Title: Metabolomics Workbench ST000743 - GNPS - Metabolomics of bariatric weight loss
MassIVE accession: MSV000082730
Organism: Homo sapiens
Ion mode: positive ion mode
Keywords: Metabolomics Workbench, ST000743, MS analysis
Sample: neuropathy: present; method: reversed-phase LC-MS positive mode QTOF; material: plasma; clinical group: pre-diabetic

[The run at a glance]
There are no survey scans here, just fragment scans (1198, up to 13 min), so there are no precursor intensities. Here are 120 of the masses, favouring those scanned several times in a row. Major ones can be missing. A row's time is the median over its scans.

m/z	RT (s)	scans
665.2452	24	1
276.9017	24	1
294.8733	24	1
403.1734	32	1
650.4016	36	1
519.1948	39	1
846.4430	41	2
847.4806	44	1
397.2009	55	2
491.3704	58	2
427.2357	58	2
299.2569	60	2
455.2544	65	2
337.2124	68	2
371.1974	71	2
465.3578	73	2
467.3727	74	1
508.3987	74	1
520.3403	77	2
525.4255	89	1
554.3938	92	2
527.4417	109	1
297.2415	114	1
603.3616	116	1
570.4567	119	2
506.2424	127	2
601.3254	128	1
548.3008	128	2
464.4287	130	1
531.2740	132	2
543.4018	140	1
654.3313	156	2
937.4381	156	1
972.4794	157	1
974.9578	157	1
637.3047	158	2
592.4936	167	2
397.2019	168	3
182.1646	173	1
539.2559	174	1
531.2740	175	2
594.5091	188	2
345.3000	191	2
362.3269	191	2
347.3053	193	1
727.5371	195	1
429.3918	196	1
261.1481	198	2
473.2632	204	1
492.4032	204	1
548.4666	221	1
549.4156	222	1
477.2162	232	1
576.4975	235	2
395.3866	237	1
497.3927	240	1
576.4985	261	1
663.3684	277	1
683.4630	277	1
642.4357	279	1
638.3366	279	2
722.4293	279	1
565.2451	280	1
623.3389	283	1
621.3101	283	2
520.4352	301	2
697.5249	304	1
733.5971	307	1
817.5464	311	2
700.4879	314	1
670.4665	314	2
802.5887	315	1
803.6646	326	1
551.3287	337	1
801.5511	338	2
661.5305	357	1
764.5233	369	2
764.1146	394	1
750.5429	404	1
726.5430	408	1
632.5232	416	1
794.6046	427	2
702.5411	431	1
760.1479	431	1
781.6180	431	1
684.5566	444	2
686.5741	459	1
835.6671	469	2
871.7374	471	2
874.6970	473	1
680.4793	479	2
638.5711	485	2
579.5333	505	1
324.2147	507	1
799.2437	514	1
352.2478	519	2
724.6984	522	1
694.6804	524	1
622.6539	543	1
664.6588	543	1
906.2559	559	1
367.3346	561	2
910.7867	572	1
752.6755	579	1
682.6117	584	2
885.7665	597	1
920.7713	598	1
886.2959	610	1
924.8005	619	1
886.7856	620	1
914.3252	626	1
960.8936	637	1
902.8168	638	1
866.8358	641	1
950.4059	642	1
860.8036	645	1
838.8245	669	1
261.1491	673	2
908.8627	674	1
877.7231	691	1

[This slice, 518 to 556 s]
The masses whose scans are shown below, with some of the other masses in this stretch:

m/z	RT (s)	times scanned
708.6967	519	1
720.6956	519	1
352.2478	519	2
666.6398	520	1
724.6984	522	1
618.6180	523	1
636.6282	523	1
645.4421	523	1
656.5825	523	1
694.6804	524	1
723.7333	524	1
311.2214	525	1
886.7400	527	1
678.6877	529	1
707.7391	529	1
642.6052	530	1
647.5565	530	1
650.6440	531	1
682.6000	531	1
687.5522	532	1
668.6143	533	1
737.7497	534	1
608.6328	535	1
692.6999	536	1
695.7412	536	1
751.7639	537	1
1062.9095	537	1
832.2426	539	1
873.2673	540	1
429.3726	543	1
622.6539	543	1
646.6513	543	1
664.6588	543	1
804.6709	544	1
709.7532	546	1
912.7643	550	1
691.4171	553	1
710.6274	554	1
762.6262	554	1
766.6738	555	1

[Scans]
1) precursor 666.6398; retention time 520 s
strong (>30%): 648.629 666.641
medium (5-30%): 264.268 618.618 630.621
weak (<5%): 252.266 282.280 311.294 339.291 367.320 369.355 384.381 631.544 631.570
Lipid Cer 42:1;O3 (C42H83NO4, [M+H]+); chains and positions are not fixed.
Peaks: 666.641: C42H84NO4+ precursor | 648.629: C42H82NO3+ | 630.621: C42H80NO2+ | 618.618: C41H80NO2+ | 264.268: C18H34N+

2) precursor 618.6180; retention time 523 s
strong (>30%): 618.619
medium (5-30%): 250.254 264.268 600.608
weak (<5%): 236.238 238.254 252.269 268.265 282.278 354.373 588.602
Ion formula C41H80NO2+; adduct and structure open. Likely class: Sphingolipids.
Peaks: 618.619: C41H80NO2+ precursor | 600.608: C41H78NO+ | 282.278: C18H36NO+ | 268.265: C17H34NO+ | 264.268: C18H34N+ | 252.269: C17H34N+ | 250.254: C17H32N+ | 238.254: C16H32N+ | 236.238: C16H30N+

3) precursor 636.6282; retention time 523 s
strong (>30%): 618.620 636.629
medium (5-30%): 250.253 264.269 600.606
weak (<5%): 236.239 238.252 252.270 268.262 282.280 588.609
Ion formula C41H82NO3+; adduct and structure open. Likely class: Sphingolipids.
Peaks: 636.629: C41H82NO3+ precursor | 618.620: C41H80NO2+ | 600.606: C41H78NO+ | 264.269: C18H34N+ | 250.253: C17H32N+

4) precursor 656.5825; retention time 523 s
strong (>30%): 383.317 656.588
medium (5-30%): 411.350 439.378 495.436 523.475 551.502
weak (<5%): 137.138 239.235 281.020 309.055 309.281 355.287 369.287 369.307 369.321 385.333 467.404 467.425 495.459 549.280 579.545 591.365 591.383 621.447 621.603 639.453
Precursor ion composition C39H78NO6+; no structure assigned.
Peaks: 656.588: C39H78NO6+ precursor | 551.502: C35H67O4+ | 439.378: C27H51O4+ | 383.317: C23H43O4+

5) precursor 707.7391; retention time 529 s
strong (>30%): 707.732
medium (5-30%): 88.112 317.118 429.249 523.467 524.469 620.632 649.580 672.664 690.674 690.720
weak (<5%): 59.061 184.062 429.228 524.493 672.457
Low-mass fragments fit 88.112 C5H14N+, 59.061 C2H7N2+. No formula scored well. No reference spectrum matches.

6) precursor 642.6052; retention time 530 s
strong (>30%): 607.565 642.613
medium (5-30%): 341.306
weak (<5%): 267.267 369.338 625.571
DG 18:0_18:0, C39H76O5, [M+NH4]+; diacylglycerol by its class-specific fragments. The spectrum gives chain length, not branching or attachment site.
Peaks: 607.565: C39H75O4+ | 341.306: C21H41O3+

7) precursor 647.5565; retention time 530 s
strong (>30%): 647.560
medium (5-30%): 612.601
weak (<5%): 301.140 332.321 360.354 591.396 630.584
Appears at about the same time as scan 6, and together they fit one molecule, C39H76O5, as [M+NH4]+ there and [M+Na]+ here. So this ion is probably C39H76NaO5+.

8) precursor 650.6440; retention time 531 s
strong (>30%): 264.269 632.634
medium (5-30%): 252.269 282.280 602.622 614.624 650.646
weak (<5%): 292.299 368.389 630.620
Lipid: Cer 18:1;O2/24:0 (C42H83NO3, [M+H]+).
Peaks: 650.646: C42H84NO3+ precursor | 632.634: C42H82NO2+ | 614.624: C42H80NO+ | 602.622: C41H80NO+ | 282.280: C18H36NO+ | 264.269: C18H34N+ | 252.269: C17H34N+

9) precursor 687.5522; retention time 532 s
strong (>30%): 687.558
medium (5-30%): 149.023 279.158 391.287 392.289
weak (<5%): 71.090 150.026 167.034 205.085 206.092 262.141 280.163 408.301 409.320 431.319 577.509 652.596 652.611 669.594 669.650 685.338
Tentative composition C41H76NaO6+.
Peaks: 687.558: C41H76NaO6+ precursor | 205.085: C12H13O3+ | 167.034: C8H7O4+ | 149.023: C8H5O3+

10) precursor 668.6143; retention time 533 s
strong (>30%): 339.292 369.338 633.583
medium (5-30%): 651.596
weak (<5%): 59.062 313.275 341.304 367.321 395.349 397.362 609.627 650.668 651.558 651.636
Ion formula C41H82NO5+; adduct and structure open. Likely class: Glycerolipids.
Peaks: 651.596: C41H79O5+ | 633.583: C41H77O4+ | 369.338: C23H45O3+ | 339.292: C24H37N+•

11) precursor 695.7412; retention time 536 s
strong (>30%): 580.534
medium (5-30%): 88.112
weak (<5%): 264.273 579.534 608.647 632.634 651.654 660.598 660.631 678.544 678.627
Reads as inorganic or metal-containing ion.

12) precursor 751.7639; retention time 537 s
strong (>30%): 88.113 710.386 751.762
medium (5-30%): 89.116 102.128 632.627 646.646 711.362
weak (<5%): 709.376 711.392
Low-mass fragments fit 102.128 C6H16N+, 88.113 C5H14N+. No formula scored well. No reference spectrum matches.

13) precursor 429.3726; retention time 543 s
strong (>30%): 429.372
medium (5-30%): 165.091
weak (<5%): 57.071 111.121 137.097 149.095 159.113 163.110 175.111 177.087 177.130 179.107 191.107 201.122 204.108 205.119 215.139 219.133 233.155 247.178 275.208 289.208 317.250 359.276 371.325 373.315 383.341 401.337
Tentative composition C29H49O2+. This spectrum alone may not be enough to confirm it.
Peaks: 429.372: C29H49O2+ precursor | 233.155: C15H21O2+ | 191.107: C12H15O2+ | 179.107: C11H15O2+ | 165.091: C10H13O2+ | 149.095: C10H13O+
Ranked candidates for C29H48O2 [M+H]+: 0.19 CCC(CCC(C)C1CCC2C3C(=O)C=C4CC(O)CCC4(C)C3CCC12C)C(C)C | 0.03 Stigmastane-3,6-dione, CCC(CCC(C)C1CCC2C3CC(=O)C4CC(=O)CCC4(C)C3CCC12C)C(C)C | 0.03 CCC(CCC(C)C1CCC2C3C(C=O)=C4CC(O)CCC4(C)C3CCC12C)C(C)C | 0.75 none of these

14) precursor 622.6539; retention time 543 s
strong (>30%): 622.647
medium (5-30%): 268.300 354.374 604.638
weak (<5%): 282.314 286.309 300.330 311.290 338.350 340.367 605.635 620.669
C41H84NO2+; most likely C41H83NO2 as [M+H]+. No structure assigned. Likely class: Fatty Acyls.
Peaks: 622.647: C41H84NO2+ precursor | 604.638: C41H82NO+ | 354.374: C23H48NO+ | 286.309: C18H40NO+ | 282.314: C19H40N+ | 268.300: C18H38N+
Ranked candidates for C41H83NO2 [M+H]+: 0.19 CCCCCCCCCCCCCCCCCCCCCCC(=O)NC(C)C(O)CCCCCCCCCCCCCCC (in silico) | 0.81 none of these

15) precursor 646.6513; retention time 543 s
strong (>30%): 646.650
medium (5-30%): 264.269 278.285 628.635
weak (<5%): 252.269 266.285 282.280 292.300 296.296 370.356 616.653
Ion formula C43H84NO2+; adduct and structure open.
Peaks: 646.650: C43H84NO2+ precursor | 628.635: C43H82NO+ | 296.296: C19H38NO+ | 292.300: C20H38N+ | 282.280: C18H36NO+ | 278.285: C19H36N+ | 266.285: C18H36N+ | 264.269: C18H34N+ | 252.269: C17H34N+

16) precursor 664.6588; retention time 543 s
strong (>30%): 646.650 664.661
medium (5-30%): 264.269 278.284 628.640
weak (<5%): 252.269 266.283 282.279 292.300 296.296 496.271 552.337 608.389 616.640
C43H86NO3+; most likely C43H85NO3 as [M+H]+. No structure assigned.
Peaks: 664.661: C43H86NO3+ precursor | 646.650: C43H84NO2+ | 628.640: C43H82NO+ | 278.284: C19H36N+ | 264.269: C18H34N+

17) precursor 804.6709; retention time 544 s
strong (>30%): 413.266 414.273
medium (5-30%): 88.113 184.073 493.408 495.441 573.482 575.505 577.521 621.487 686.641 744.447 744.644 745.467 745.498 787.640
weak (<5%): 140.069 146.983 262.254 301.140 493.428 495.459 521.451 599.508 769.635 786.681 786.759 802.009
Tentative composition C49H90NO7+. This spectrum alone may not be enough to confirm it.

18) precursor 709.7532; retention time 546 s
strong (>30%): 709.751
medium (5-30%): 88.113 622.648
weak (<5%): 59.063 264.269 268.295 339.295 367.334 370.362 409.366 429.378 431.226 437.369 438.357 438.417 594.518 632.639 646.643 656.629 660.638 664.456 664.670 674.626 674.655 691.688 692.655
Low-mass fragments fit 88.113 C5H14N+. Tentative formulas, best first: C46H97N2O2+, score 0.12. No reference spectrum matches.

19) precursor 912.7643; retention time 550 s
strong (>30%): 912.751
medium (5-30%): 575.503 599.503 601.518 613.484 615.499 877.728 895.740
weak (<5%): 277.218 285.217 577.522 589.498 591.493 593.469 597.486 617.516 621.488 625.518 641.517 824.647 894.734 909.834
Tentative composition C57H102NO7+.
Peaks: 895.740: C57H99O7+ | 877.728: C57H97O6+ | 625.518: C41H69O4+ | 617.516: C39H69O5+ | 615.499: C39H67O5+ | 613.484: C39H65O5+ | 601.518: C39H69O4+ | 599.503: C39H67O4+ | 597.486: C39H65O4+ | 575.503: C37H67O4+

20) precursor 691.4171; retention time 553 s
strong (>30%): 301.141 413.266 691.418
Ion formula C40H60NaO8+; adduct and structure open.
Peaks: 691.418: C40H60NaO8+ precursor | 301.141: C16H22NaO4+

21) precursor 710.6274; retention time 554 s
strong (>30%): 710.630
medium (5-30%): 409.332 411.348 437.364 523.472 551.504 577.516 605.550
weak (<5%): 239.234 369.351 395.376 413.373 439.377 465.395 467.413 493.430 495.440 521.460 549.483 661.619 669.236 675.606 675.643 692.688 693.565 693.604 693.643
[M+NH4]+ of TG 40:1, C43H80O6 (rule-based lipid annotation).
Peaks: 710.630: C43H84NO6+ precursor | 605.550: C39H73O4+ | 577.516: C37H69O4+ | 551.504: C35H67O4+ | 523.472: C33H63O4+ | 495.440: C31H59O4+ | 465.395: C29H53O4+ | 439.377: C27H51O4+ | 437.364: C27H49O4+ | 411.348: C25H47O4+ | 409.332: C25H45O4+ | 369.351: C27H45+

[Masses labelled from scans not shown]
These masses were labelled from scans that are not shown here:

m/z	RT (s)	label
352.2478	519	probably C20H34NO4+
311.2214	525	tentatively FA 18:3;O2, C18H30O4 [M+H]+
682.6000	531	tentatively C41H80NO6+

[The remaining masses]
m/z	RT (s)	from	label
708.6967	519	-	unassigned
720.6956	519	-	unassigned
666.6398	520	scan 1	Cer 42:1;O3, C42H83NO4 [M+H]+
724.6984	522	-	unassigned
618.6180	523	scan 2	C41H80NO2+
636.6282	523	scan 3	C41H82NO3+
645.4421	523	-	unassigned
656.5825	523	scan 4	C39H78NO6+
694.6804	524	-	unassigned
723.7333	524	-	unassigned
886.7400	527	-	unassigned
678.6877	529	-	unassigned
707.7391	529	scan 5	unassigned
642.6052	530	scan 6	DG 18:0_18:0, C39H76O5 [M+NH4]+
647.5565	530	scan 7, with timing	probably [M+Na]+ of the molecule that gives 642.6052 (DG 18:0_18:0)
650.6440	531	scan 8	Cer 18:1;O2/24:0, C42H83NO3 [M+H]+
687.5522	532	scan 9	tentatively C41H76NaO6+
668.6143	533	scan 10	C41H82NO5+
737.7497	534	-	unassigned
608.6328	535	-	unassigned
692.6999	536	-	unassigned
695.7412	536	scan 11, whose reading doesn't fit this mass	unassigned
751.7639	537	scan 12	unassigned
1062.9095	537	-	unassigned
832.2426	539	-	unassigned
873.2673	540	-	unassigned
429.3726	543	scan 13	tentatively C29H49O2+
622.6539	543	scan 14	probably C41H83NO2 [M+H]+
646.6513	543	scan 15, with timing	probably [M+H-H2O]+ of the molecule that gives 664.6588 (C43H85NO3)
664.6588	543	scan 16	probably C43H85NO3 [M+H]+
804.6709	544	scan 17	tentatively C49H90NO7+
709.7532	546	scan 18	unassigned
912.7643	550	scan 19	tentatively C57H102NO7+
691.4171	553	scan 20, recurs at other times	C40H60NaO8+ (perhaps background, or a peak's tail)
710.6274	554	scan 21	TG 40:1, C43H80O6 [M+NH4]+
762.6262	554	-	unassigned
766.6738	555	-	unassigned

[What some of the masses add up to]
- At 530 s, 2 masses probably come from one molecule, DG 18:0_18:0 (C39H76O5): 642.6052 [M+NH4]+ and 647.5565 [M+Na]+.
- At 543 s, 2 masses probably come from one molecule, C43H85NO3: 664.6588 [M+H]+ and 646.6513 [M+H-H2O]+.